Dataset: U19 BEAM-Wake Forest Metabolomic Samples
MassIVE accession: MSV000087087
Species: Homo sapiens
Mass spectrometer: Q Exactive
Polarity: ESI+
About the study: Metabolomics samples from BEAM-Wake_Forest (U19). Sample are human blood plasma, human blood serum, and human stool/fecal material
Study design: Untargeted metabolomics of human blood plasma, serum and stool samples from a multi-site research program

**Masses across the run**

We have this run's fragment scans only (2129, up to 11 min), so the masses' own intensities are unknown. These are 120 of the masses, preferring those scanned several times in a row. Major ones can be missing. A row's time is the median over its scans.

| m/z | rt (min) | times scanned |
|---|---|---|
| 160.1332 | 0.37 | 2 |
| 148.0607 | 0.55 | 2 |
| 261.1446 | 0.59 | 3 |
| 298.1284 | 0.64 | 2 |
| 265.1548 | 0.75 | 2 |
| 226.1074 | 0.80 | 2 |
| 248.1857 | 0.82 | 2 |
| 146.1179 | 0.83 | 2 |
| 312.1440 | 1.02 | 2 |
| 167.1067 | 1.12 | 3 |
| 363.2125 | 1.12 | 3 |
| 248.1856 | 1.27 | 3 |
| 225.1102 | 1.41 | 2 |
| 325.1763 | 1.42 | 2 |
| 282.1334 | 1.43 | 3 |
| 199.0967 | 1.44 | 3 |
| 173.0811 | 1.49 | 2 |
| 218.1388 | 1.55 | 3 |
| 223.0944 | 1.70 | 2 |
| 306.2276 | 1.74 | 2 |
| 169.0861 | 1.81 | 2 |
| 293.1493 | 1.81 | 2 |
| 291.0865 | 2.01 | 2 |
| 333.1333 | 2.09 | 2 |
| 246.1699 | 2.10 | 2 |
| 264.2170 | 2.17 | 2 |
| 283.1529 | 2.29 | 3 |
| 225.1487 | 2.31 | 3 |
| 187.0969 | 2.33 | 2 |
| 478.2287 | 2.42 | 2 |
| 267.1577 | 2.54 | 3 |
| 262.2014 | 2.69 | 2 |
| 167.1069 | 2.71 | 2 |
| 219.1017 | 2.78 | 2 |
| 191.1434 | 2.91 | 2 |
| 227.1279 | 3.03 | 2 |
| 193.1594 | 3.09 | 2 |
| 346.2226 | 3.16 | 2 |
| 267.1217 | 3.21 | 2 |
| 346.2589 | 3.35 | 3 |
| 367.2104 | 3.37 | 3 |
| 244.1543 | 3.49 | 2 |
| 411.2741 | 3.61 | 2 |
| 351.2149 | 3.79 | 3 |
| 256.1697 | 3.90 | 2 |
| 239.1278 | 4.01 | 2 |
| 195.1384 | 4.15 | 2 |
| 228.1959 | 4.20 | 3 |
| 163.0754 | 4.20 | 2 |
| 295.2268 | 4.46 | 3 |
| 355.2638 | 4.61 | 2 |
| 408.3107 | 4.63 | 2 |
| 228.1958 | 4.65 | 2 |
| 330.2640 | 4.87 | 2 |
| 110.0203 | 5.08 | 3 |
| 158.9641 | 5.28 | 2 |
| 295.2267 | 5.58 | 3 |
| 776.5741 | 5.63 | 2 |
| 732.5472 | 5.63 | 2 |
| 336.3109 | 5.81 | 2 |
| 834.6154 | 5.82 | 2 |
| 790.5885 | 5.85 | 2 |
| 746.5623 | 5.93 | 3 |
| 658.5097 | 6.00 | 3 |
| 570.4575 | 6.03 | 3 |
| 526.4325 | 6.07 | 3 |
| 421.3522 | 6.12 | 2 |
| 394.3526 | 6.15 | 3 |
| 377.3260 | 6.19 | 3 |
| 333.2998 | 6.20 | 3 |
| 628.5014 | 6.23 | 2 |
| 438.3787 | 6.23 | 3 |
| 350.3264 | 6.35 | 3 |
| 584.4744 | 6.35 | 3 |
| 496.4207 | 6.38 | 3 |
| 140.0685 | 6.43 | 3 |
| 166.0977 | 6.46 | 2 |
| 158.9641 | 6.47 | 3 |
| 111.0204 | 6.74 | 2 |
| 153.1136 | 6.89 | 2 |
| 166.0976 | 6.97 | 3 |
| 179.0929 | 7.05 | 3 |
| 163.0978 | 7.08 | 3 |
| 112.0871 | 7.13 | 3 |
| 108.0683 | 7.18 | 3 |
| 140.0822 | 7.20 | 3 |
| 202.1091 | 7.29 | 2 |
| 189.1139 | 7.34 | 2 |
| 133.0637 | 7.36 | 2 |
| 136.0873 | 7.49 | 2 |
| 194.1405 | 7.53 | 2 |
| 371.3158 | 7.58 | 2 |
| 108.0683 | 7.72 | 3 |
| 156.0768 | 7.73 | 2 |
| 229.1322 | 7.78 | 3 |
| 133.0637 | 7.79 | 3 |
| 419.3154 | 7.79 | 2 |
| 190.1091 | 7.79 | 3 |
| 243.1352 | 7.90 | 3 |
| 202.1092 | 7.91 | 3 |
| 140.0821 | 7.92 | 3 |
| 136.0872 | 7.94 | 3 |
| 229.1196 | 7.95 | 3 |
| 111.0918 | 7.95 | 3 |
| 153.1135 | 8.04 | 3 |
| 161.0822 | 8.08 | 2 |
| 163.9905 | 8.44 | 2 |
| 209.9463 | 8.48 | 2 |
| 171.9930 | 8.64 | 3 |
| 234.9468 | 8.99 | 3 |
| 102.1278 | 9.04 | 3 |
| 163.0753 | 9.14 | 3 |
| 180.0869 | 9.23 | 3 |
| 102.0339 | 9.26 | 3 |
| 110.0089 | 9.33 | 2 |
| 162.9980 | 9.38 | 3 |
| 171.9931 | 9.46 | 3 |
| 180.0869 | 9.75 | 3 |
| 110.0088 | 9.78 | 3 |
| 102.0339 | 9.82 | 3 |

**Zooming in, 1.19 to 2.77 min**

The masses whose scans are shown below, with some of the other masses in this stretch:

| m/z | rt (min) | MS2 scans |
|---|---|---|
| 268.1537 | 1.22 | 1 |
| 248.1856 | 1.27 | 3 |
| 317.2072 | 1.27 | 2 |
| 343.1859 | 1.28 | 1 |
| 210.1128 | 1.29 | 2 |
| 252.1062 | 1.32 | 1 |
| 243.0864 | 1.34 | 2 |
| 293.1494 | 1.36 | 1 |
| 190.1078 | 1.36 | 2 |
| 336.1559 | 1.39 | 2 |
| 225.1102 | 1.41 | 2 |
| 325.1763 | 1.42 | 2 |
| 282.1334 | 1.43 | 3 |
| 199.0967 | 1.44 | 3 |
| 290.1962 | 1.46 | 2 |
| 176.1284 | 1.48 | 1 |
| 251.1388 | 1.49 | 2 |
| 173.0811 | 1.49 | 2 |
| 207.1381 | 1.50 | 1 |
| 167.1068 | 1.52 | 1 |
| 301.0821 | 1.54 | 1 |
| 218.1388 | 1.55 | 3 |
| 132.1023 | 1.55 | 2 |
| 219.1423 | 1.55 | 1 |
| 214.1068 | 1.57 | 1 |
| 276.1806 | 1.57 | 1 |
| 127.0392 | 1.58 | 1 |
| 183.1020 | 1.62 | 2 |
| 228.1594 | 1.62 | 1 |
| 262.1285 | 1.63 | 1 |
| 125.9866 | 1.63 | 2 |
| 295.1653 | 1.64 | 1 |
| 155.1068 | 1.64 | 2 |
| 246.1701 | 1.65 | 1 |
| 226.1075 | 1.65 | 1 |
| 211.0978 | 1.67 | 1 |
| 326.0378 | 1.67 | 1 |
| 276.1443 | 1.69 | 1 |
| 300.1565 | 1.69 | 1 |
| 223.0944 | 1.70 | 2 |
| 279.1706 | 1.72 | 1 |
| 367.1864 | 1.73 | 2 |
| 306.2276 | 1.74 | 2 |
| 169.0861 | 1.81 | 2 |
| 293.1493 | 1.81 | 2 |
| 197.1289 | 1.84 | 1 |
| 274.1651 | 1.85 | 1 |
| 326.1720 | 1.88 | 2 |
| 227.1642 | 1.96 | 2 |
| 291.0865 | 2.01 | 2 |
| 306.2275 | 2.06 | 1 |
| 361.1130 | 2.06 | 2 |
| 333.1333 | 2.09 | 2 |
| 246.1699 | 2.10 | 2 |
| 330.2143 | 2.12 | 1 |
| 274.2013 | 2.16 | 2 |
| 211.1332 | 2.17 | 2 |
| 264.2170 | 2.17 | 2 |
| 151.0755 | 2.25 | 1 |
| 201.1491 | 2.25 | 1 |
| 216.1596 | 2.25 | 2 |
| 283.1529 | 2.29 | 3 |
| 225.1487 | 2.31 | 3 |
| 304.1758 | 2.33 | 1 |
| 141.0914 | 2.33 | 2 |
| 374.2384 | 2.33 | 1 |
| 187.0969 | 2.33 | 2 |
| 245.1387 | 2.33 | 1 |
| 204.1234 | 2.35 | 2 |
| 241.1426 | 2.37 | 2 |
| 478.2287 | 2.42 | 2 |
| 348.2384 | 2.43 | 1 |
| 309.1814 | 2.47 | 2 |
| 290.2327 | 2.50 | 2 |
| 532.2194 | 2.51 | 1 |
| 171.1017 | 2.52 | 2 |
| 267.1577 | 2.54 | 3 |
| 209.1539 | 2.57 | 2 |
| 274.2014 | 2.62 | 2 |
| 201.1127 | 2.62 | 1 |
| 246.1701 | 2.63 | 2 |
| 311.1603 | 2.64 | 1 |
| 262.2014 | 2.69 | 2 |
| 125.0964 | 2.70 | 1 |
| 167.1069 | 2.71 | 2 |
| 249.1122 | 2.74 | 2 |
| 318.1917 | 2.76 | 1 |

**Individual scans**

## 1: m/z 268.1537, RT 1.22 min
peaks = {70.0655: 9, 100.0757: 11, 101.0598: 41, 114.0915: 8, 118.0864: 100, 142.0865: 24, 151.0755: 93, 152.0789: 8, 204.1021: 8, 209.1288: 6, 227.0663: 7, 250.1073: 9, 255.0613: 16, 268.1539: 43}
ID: Best ion formula, uncertain: C14H22NO4+.
Annotated peaks:
  70.0655 = C4H8N+
  100.0757 = C5H10NO+
  101.0598 = C5H9O2+
  114.0915 = C6H12NO+
  118.0864 = C5H12NO2+
  142.0865 = C7H12NO2+
  151.0755 = C9H11O2+
  204.1021 = C12H14NO2+
  268.1539 = precursor

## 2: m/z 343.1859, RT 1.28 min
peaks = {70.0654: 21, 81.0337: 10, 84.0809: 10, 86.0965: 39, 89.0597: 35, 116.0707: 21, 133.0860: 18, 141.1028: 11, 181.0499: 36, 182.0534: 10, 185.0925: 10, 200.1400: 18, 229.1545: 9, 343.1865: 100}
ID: Best ion formula, uncertain: C16H27N2O6+.
Annotated peaks:
  70.0654 = C4H8N+
  81.0337 = C5H5O+
  84.0809 = C5H10N+
  86.0965 = C5H12N+
  89.0597 = C4H9O2+
  116.0707 = C5H10NO2+
  133.0860 = C6H13O3+
  141.1028 = C7H13N2O+
  181.0499 = C9H9O4+
  185.0925 = C8H13N2O3+
  229.1545 = C11H21N2O3+
  343.1865 = precursor

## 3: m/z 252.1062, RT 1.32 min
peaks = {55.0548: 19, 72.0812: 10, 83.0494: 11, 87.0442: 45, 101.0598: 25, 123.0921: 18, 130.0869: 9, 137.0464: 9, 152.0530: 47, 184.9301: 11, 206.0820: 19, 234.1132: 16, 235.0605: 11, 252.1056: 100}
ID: Low-mass fragments fit 101.0598 C5H9O2+, 87.0442 C4H7O2+, 83.0494 C5H7O+, 72.0812 C4H10N+.

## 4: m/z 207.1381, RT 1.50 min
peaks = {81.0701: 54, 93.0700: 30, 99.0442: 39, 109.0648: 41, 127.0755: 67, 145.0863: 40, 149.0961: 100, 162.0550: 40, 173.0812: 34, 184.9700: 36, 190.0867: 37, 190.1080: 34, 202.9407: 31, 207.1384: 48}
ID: Low-mass fragments fit 149.0961 C10H13O+, 127.0755 C7H11O2+, 109.0648 C7H9O+, 99.0442 C5H7O2+, 93.0700 C7H9+, 81.0701 C6H9+.

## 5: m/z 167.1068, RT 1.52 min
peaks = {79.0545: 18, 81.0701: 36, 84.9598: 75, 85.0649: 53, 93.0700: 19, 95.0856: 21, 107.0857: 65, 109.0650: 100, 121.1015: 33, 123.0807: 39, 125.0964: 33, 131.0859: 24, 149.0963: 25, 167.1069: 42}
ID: Ion C10H15O2+, likely [M+H]+ of C10H14O2; structure open.
Annotated peaks:
  79.0545 = C6H7+ (loss of C4H8O2)
  81.0701 = C6H9+ (loss of C4H6O2)
  85.0649 = C5H9O+ (loss of C5H6O)
  93.0700 = C7H9+ (loss of C3H6O2)
  95.0856 = C7H11+ (loss of C3H4O2)
  107.0857 = C8H11+ (loss of C2H4O2)
  109.0650 = C7H9O+ (loss of C3H6O)
  121.1015 = C9H13+ (loss of CH2O2)
  123.0807 = C8H11O+ (loss of C2H4O)
  125.0964 = C8H13O+ (loss of C2H2O)
  131.0859 = C10H11+ (loss of 2 H2O)
  149.0963 = C10H13O+ (loss of H2O)
  167.1069 = precursor

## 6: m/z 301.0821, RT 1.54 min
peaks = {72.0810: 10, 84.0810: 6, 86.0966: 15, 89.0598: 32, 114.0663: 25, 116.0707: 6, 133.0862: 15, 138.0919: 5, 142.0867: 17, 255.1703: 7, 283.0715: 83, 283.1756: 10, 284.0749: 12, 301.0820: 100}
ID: Ion C15H13N2O5+, likely [M+H]+ of C15H12N2O5; structure open.

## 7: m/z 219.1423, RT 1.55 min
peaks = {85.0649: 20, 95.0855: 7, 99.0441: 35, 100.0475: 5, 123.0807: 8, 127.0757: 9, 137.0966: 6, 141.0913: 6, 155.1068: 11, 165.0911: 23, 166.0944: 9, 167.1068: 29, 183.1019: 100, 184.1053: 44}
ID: Ion C10H20NO4+, likely [M+NH4]+ of C10H16O4; structure open. The selected precursor is its M+1 isotope peak.

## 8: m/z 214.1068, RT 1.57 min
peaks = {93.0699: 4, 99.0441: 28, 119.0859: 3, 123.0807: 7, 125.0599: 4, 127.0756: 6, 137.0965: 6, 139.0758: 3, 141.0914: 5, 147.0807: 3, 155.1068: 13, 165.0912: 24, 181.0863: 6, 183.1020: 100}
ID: The ion is C10H16NO4+.

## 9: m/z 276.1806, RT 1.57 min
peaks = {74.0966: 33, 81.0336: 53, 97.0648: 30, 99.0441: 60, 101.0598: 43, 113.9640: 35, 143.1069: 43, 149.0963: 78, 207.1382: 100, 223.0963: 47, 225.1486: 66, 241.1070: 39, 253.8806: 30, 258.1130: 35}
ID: Best ion formula, uncertain: C13H26NO5+.
Annotated peaks:
  74.0966 = C4H12N+
  81.0336 = C5H5O+
  97.0648 = C6H9O+
  99.0441 = C5H7O2+
  101.0598 = C5H9O2+
  143.1069 = C8H15O2+
  149.0963 = C10H13O+

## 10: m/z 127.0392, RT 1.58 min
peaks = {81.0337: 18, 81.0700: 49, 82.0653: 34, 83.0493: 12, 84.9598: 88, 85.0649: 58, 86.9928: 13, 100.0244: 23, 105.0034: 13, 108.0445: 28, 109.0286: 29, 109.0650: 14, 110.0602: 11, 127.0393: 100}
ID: Best ion formula, uncertain: C6H7O3+. This scan alone may not settle the call. Some main peaks are unassigned, so the spectrum may be mixed.

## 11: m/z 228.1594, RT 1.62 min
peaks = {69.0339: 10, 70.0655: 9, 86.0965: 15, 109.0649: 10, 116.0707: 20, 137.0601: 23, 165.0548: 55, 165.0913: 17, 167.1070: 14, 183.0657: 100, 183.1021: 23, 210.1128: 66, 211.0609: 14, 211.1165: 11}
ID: Ion C12H22NO3+, likely [M+NH4]+ of C12H18O3; structure open. Some main peaks are unassigned, so the spectrum may be mixed.

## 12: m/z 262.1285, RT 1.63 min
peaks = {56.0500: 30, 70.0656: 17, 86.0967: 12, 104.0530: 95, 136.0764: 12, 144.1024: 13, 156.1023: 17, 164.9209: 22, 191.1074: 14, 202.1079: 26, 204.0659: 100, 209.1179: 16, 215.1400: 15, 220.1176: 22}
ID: The ion is C11H20NO6+. This scan alone may not settle the call.

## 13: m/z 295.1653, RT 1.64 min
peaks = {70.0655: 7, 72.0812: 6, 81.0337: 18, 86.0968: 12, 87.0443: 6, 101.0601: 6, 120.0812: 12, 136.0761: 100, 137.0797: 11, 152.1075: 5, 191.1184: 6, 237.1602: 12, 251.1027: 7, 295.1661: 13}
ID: Likely H-Tyr-Ile-OH, CCC(C)C(NC(=O)C(N)Cc1ccc(O)cc1)C(=O)O or a close isomer (C15H22N2O4, [M+H]+). Class: Carboxylic acids and derivatives.
Annotated peaks:
  70.0655 = C4H8N+
  72.0812 = C4H10N+
  81.0337 = C5H5O+
  86.0968 = C5H12N+
  87.0443 = C4H7O2+
  101.0601 = C5H9O2+
  120.0812 = C8H10N+
  136.0761 = C8H10NO+
  152.1075 = C9H14NO+
  191.1184 = C11H15N2O+
  237.1602 = C13H21N2O2+ (loss of C2H2O2)
  251.1027 = C12H15N2O4+ (loss of C3H8)
  295.1661 = precursor
Possible structures for C15H22N2O4 [M+H]+ (probability):
  7% H-Tyr-Ile-OH, CCC(C)C(NC(=O)C(N)Cc1ccc(O)cc1)C(=O)O
  4% H-Tyr-Leu-OH, CC(C)CC(NC(=O)C(N)Cc1ccc(O)cc1)C(=O)O
  89% something else

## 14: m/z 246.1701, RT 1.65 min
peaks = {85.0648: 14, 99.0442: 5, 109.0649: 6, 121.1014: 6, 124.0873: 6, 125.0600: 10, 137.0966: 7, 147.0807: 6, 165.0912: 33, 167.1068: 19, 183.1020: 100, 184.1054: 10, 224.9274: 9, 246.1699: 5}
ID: Ion C12H24NO4+, likely [M+NH4]+ of C12H20O4; structure open.
Annotated peaks:
  85.0648 = C5H9O+
  99.0442 = C5H7O2+
  109.0649 = C7H9O+
  121.1014 = C9H13+
  125.0600 = C7H9O2+
  137.0966 = C9H13O+
  147.0807 = C10H11O+
  165.0912 = C10H13O2+
  167.1068 = C10H15O2+
  183.1020 = C10H15O3+
  246.1699 = precursor

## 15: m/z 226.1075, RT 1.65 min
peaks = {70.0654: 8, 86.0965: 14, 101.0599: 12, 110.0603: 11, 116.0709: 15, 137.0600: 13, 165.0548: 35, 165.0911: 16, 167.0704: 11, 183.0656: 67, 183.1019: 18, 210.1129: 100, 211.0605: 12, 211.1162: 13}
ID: Ion C11H16NO4+, likely [M+H]+ of C11H15NO4; structure open. This scan alone may not settle the call.
Annotated peaks:
  70.0654 = C4H8N+
  86.0965 = C5H12N+
  101.0599 = C5H9O2+
  110.0603 = C6H8NO+
  116.0709 = C5H10NO2+
  137.0600 = C8H9O2+ (loss of C3H7NO2)
  165.0548 = C9H9O3+ (loss of C2H7NO)
  165.0911 = C10H13O2+ (loss of CH3NO2)
  167.0704 = C9H11O3+ (loss of C2H5NO)
  183.0656 = C9H11O4+ (loss of C2H5N)
  183.1019 = C10H15O3+ (loss of HNCO)

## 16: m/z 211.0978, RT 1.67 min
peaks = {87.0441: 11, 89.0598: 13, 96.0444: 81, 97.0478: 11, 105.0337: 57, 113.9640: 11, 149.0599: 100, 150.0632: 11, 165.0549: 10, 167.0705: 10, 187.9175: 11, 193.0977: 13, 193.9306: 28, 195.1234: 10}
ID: Low-mass fragments fit 167.0705 C9H11O3+, 89.0598 C4H9O2+, 87.0441 C4H7O2+.

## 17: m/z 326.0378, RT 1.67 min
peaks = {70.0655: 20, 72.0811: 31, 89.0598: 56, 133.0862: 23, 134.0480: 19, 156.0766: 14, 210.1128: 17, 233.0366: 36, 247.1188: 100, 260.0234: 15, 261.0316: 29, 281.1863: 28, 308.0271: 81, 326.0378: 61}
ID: Best ion formula, uncertain: C11H12N5O3S2+. This scan alone may not settle the call.

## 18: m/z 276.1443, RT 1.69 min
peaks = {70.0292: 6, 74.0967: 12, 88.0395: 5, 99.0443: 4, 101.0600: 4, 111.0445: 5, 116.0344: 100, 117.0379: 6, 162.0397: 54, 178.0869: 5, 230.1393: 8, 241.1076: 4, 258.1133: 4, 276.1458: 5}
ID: Ion C12H22NO6+, likely [M+H]+ of C12H21NO6; structure open. Class: Carboxylic acids and derivatives. This scan alone may not settle the call.
Annotated peaks:
  70.0292 = C3H4NO+
  74.0967 = C4H12N+
  88.0395 = C3H6NO2+
  99.0443 = C5H7O2+
  101.0600 = C5H9O2+
  111.0445 = C6H7O2+
  116.0344 = C4H6NO3+
  162.0397 = C5H8NO5+
  178.0869 = C10H12NO2+
  230.1393 = C11H20NO4+ (loss of CH2O2)
  241.1076 = C12H17O5+ (loss of H2O + NH3)
  276.1458 = precursor

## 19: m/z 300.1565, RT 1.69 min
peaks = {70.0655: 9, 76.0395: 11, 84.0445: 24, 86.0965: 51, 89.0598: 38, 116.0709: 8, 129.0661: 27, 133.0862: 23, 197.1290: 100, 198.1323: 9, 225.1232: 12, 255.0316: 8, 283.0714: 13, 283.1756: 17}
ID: Ion C13H22N3O5+, likely [M+H]+ of C13H21N3O5; structure open.
Annotated peaks:
  70.0655 = C4H8N+
  76.0395 = C2H6NO2+
  84.0445 = C4H6NO+
  86.0965 = C5H12N+
  89.0598 = C4H9O2+
  116.0709 = C5H10NO2+
  129.0661 = C5H9N2O2+
  133.0862 = C6H13O3+
  197.1290 = C10H17N2O2+
  225.1232 = C11H17N2O3+ (loss of C2H5NO2)

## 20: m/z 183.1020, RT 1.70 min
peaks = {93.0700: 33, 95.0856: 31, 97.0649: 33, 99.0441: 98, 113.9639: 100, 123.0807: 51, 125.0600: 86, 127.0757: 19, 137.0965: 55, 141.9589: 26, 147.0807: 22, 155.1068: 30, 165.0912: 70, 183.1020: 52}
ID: Ion C10H15O3+, likely [M+H]+ of C10H14O3; structure open.
Annotated peaks:
  93.0700 = C7H9+ (loss of C3H6O3)
  95.0856 = C7H11+ (loss of C3H4O3)
  97.0649 = C6H9O+ (loss of C4H6O2)
  99.0441 = C5H7O2+ (loss of C5H8O)
  123.0807 = C8H11O+ (loss of C2H4O2)
  125.0600 = C7H9O2+ (loss of C3H6O)
  127.0757 = C7H11O2+ (loss of C3H4O)
  137.0965 = C9H13O+ (loss of CH2O2)
  147.0807 = C10H11O+ (loss of 2 H2O)
  155.1068 = C9H15O2+ (loss of CO)
  165.0912 = C10H13O2+ (loss of H2O)
  183.1020 = precursor

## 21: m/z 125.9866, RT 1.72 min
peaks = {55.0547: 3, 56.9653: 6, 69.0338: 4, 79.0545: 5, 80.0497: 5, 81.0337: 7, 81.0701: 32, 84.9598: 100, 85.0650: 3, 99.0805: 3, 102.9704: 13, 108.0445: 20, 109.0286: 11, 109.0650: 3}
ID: Likely calcium adduct ion: CaC3H4NO2+.

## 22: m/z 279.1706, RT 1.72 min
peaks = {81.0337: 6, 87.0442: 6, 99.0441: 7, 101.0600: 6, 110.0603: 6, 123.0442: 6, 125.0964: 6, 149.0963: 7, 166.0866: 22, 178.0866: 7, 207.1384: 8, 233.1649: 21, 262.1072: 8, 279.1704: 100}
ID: Best ion formula, uncertain: C15H23N2O3+.
Annotated peaks:
  81.0337 = C5H5O+
  87.0442 = C4H7O2+
  99.0441 = C5H7O2+
  101.0600 = C5H9O2+
  110.0603 = C6H8NO+
  123.0442 = C7H7O2+
  125.0964 = C8H13O+
  149.0963 = C10H13O+
  166.0866 = C9H12NO2+
  178.0866 = C10H12NO2+
  207.1384 = C13H19O2+ (loss of C2H4N2O)
  233.1649 = C14H21N2O+ (loss of CH2O2)
  279.1704 = precursor

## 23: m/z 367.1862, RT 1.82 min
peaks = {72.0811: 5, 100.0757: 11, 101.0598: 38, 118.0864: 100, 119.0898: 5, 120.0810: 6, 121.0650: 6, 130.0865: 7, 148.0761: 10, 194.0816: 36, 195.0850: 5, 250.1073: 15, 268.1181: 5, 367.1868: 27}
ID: Ion C18H27N2O6+, likely [M+H]+ of C18H26N2O6; structure open. Class: Carboxylic acids and derivatives.
Annotated peaks:
  72.0811 = C4H10N+
  100.0757 = C5H10NO+
  101.0598 = C5H9O2+
  118.0864 = C5H12NO2+
  120.0810 = C8H10N+
  121.0650 = C8H9O+
  130.0865 = C6H12NO2+
  148.0761 = C9H10NO+
  194.0816 = C10H12NO3+
  250.1073 = C13H16NO4+
  268.1181 = C13H18NO5+ (loss of C5H9NO)
  367.1868 = precursor

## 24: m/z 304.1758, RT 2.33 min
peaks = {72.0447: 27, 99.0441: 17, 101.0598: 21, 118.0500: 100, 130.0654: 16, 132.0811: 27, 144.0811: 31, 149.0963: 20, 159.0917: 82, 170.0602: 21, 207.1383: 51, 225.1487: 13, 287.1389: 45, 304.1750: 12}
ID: Low-mass fragments fit 159.0917 C10H11N2+, 118.0500 C4H8NO3+, 101.0598 C5H9O2+, 99.0441 C5H7O2+, 72.0447 C3H6NO+. Commonly read as 159.0917 (tryptophan immonium), though other structures fit.

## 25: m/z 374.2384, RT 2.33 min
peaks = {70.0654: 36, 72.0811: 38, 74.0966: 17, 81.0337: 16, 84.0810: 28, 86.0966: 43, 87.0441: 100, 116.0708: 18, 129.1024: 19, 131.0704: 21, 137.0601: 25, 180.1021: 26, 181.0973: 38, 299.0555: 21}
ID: Low-mass fragments fit 137.0601 C8H9O2+, 131.0704 C6H11O3+, 129.1024 C6H13N2O+, 116.0708 C5H10NO2+, 87.0441 C4H7O2+, 86.0966 C5H12N+, 84.0810 C5H10N+, 81.0337 C5H5O+, 74.0966 C4H12N+, 72.0811 C4H10N+, 70.0654 C4H8N+. Commonly read as 86.0966 (leucine or isoleucine immonium), 84.0810 (lysine or pipecolate immonium), 70.0654 (proline immonium), though other structures fit.

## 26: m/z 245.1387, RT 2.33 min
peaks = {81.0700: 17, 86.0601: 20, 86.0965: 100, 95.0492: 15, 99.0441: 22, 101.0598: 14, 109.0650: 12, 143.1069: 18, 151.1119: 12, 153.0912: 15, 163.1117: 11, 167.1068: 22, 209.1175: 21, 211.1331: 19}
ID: Neutral losses: 2 H2O to 209.1175. Low-mass fragments fit 167.1068 C10H15O2+, 153.0912 C9H13O2+, 151.1119 C10H15O+, 143.1069 C8H15O2+, 109.0650 C7H9O+, 101.0598 C5H9O2+, 99.0441 C5H7O2+, 95.0492 C6H7O+, 86.0965 C5H12N+, 86.0601 C4H8NO+, 81.0700 C6H9+. Commonly read as 86.0965 (leucine or isoleucine immonium), though other structures fit.

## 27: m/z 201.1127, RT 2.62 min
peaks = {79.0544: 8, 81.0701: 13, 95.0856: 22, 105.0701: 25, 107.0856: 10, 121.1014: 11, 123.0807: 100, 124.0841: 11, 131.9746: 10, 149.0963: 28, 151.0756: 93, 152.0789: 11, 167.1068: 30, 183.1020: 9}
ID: Ion C10H17O4+, likely [M+H]+ of C10H16O4; structure open.
Annotated peaks:
  79.0544 = C6H7+
  81.0701 = C6H9+
  95.0856 = C7H11+
  105.0701 = C8H9+
  107.0856 = C8H11+ (loss of C2H6O4)
  121.1014 = C9H13+ (loss of CH4O4)
  123.0807 = C8H11O+ (loss of C2H6O3)
  151.0756 = C9H11O2+
  183.1020 = C10H15O3+ (loss of H2O)

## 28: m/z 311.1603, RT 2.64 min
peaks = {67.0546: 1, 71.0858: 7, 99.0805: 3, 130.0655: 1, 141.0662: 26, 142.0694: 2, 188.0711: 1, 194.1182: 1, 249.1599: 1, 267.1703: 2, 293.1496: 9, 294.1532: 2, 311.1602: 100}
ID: Level 4: C15H22N2O5 | [M+H]+.
Annotated peaks:
  71.0858 = C5H11+
  99.0805 = C6H11O+
  130.0655 = C9H8N+
  141.0662 = C6H9N2O2+
  267.1703 = C14H23N2O3+ (loss of CO2)
  293.1496 = C15H21N2O4+ (loss of H2O)
  311.1602 = precursor

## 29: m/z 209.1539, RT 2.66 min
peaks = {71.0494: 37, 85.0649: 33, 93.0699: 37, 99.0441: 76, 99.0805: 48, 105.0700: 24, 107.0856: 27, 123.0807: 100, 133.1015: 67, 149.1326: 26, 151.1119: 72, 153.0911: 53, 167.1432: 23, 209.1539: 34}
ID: The ion is C13H21O2+.
Annotated peaks:
  71.0494 = C4H7O+
  85.0649 = C5H9O+
  93.0699 = C7H9+
  99.0441 = C5H7O2+
  99.0805 = C6H11O+
  105.0700 = C8H9+
  107.0856 = C8H11+
  123.0807 = C8H11O+ (loss of C5H10O)
  133.1015 = C10H13+ (loss of C3H8O2)
  149.1326 = C11H17+ (loss of C2H4O2)
  151.1119 = C10H15O+ (loss of C3H6O)
  153.0911 = C9H13O2+ (loss of C4H8)
  167.1432 = C11H19O+ (loss of C2H2O)
  209.1539 = precursor

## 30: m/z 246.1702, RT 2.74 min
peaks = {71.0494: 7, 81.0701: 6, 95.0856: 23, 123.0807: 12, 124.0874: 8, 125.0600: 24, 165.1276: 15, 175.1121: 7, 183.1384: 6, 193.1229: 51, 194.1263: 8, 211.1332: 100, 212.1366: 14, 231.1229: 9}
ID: Ion C12H24NO4+, likely [M+NH4]+ of C12H20O4; structure open.
Annotated peaks:
  71.0494 = C4H7O+
  81.0701 = C6H9+
  95.0856 = C7H11+
  123.0807 = C8H11O+
  125.0600 = C7H9O2+
  165.1276 = C11H17O+
  175.1121 = C12H15O+
  183.1384 = C11H19O2+ (loss of CH5NO2)
  193.1229 = C12H17O2+ (loss of 2 H2O + NH3)
  211.1332 = C12H19O3+ (loss of H2O + NH3)

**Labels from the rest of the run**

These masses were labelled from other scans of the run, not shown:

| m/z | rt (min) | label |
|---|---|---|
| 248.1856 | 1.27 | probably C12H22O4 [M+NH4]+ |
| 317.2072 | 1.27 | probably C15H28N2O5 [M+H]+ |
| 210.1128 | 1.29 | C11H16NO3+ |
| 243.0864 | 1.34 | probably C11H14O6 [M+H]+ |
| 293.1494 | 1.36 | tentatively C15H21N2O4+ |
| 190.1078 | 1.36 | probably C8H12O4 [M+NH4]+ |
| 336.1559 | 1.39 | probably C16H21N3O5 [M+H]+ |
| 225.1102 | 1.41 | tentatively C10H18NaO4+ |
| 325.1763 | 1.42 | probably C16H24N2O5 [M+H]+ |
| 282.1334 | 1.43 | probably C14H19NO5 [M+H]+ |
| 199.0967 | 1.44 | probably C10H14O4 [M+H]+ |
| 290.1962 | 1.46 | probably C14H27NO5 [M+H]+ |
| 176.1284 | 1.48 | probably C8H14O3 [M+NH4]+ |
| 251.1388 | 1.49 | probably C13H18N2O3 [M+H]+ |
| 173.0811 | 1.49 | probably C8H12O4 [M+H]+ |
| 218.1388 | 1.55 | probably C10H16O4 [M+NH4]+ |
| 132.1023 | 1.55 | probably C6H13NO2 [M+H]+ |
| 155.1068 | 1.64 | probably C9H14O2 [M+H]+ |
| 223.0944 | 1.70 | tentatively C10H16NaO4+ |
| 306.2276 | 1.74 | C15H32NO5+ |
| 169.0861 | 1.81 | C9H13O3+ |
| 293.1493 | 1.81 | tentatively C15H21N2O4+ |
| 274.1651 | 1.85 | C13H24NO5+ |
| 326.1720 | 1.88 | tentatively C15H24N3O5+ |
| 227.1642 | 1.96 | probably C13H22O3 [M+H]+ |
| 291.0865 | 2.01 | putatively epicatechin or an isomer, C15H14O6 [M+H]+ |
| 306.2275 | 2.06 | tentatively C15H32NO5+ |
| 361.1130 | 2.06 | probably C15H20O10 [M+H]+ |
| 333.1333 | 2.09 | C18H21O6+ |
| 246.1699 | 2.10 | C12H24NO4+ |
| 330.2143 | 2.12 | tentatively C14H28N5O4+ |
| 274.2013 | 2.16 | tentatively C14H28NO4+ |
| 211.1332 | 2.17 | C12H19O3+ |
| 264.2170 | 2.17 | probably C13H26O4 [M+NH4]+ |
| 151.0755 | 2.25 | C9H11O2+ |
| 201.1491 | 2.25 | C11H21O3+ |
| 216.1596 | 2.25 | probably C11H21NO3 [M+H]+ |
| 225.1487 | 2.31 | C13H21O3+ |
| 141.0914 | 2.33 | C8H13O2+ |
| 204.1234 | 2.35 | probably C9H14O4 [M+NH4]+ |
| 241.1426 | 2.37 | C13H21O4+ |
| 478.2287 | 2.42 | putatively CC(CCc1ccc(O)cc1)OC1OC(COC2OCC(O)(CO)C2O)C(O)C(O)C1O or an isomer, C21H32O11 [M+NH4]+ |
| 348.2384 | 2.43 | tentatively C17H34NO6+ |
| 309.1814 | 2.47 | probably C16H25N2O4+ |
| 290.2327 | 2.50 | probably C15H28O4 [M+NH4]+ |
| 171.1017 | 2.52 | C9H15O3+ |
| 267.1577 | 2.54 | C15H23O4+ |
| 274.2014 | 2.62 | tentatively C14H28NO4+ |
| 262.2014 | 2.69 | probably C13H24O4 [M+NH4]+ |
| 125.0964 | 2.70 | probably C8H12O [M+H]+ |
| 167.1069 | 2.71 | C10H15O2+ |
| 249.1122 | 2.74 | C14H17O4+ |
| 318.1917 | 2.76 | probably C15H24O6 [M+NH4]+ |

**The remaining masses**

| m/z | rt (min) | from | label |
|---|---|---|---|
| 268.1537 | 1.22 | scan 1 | tentatively C14H22NO4+ |
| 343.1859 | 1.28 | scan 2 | tentatively C16H27N2O6+ |
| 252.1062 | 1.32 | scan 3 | unassigned |
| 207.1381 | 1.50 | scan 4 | unassigned |
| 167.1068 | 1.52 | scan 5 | probably C10H14O2 [M+H]+ |
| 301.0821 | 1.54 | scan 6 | probably C15H12N2O5 [M+H]+ |
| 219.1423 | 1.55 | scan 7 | perhaps an isotope peak of C10H20NO4+ |
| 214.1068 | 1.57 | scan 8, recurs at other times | probably C10H16NO4+ (perhaps background, or a peak's tail) |
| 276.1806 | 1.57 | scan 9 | tentatively C13H26NO5+ |
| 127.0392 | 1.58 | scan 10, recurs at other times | tentatively C6H7O3+ (the spectrum may be mixed) (perhaps background, or a peak's tail) |
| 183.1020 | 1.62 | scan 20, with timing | probably [M+H-H2O]+ of the molecule that gives 218.1388 (C10H16O4) |
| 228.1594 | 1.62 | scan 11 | probably C12H18O3 [M+NH4]+ (the spectrum may be mixed) |
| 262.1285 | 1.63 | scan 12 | probably C11H20NO6+ |
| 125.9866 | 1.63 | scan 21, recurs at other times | probably a calcium adduct ion (perhaps background, or a peak's tail) |
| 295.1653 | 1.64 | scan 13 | likely H-Tyr-Ile-OH or an isomer, C15H22N2O4 [M+H]+ |
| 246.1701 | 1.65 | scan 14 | probably C12H20O4 [M+NH4]+ |
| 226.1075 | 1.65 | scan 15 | probably C11H15NO4 [M+H]+ |
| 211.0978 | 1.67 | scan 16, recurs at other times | unassigned (perhaps background, or a peak's tail) |
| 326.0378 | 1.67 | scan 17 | tentatively C11H12N5O3S2+ |
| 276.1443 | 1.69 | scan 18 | probably C12H21NO6 [M+H]+ |
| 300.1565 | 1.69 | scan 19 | probably C13H21N3O5 [M+H]+ |
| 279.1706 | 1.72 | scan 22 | tentatively C15H23N2O3+ |
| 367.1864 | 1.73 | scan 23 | probably C18H26N2O6 [M+H]+ |
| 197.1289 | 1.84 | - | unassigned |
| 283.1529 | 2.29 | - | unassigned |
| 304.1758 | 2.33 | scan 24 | unassigned |
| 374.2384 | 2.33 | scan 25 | unassigned |
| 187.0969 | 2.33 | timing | probably [M+H]+ of the molecule that gives 204.1234 (C9H14O4) |
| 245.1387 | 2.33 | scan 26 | unassigned |
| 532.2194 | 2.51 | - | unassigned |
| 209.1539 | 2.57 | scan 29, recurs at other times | C13H21O2+ (perhaps background, or a peak's tail) |
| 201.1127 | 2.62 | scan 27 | probably C10H16O4 [M+H]+ |
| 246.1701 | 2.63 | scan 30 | probably C12H20O4 [M+NH4]+ |
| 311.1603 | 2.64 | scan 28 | probably C15H22N2O5 [M+H]+ |

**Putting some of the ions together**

- At 1.55 min, 2 masses probably come from one molecule, C10H16O4: 218.1388 [M+NH4]+ and 183.1020 [M+H-H2O]+.
- At 2.35 min, 2 masses probably come from one molecule, C9H14O4: 204.1234 [M+NH4]+ and 187.0969 [M+H]+.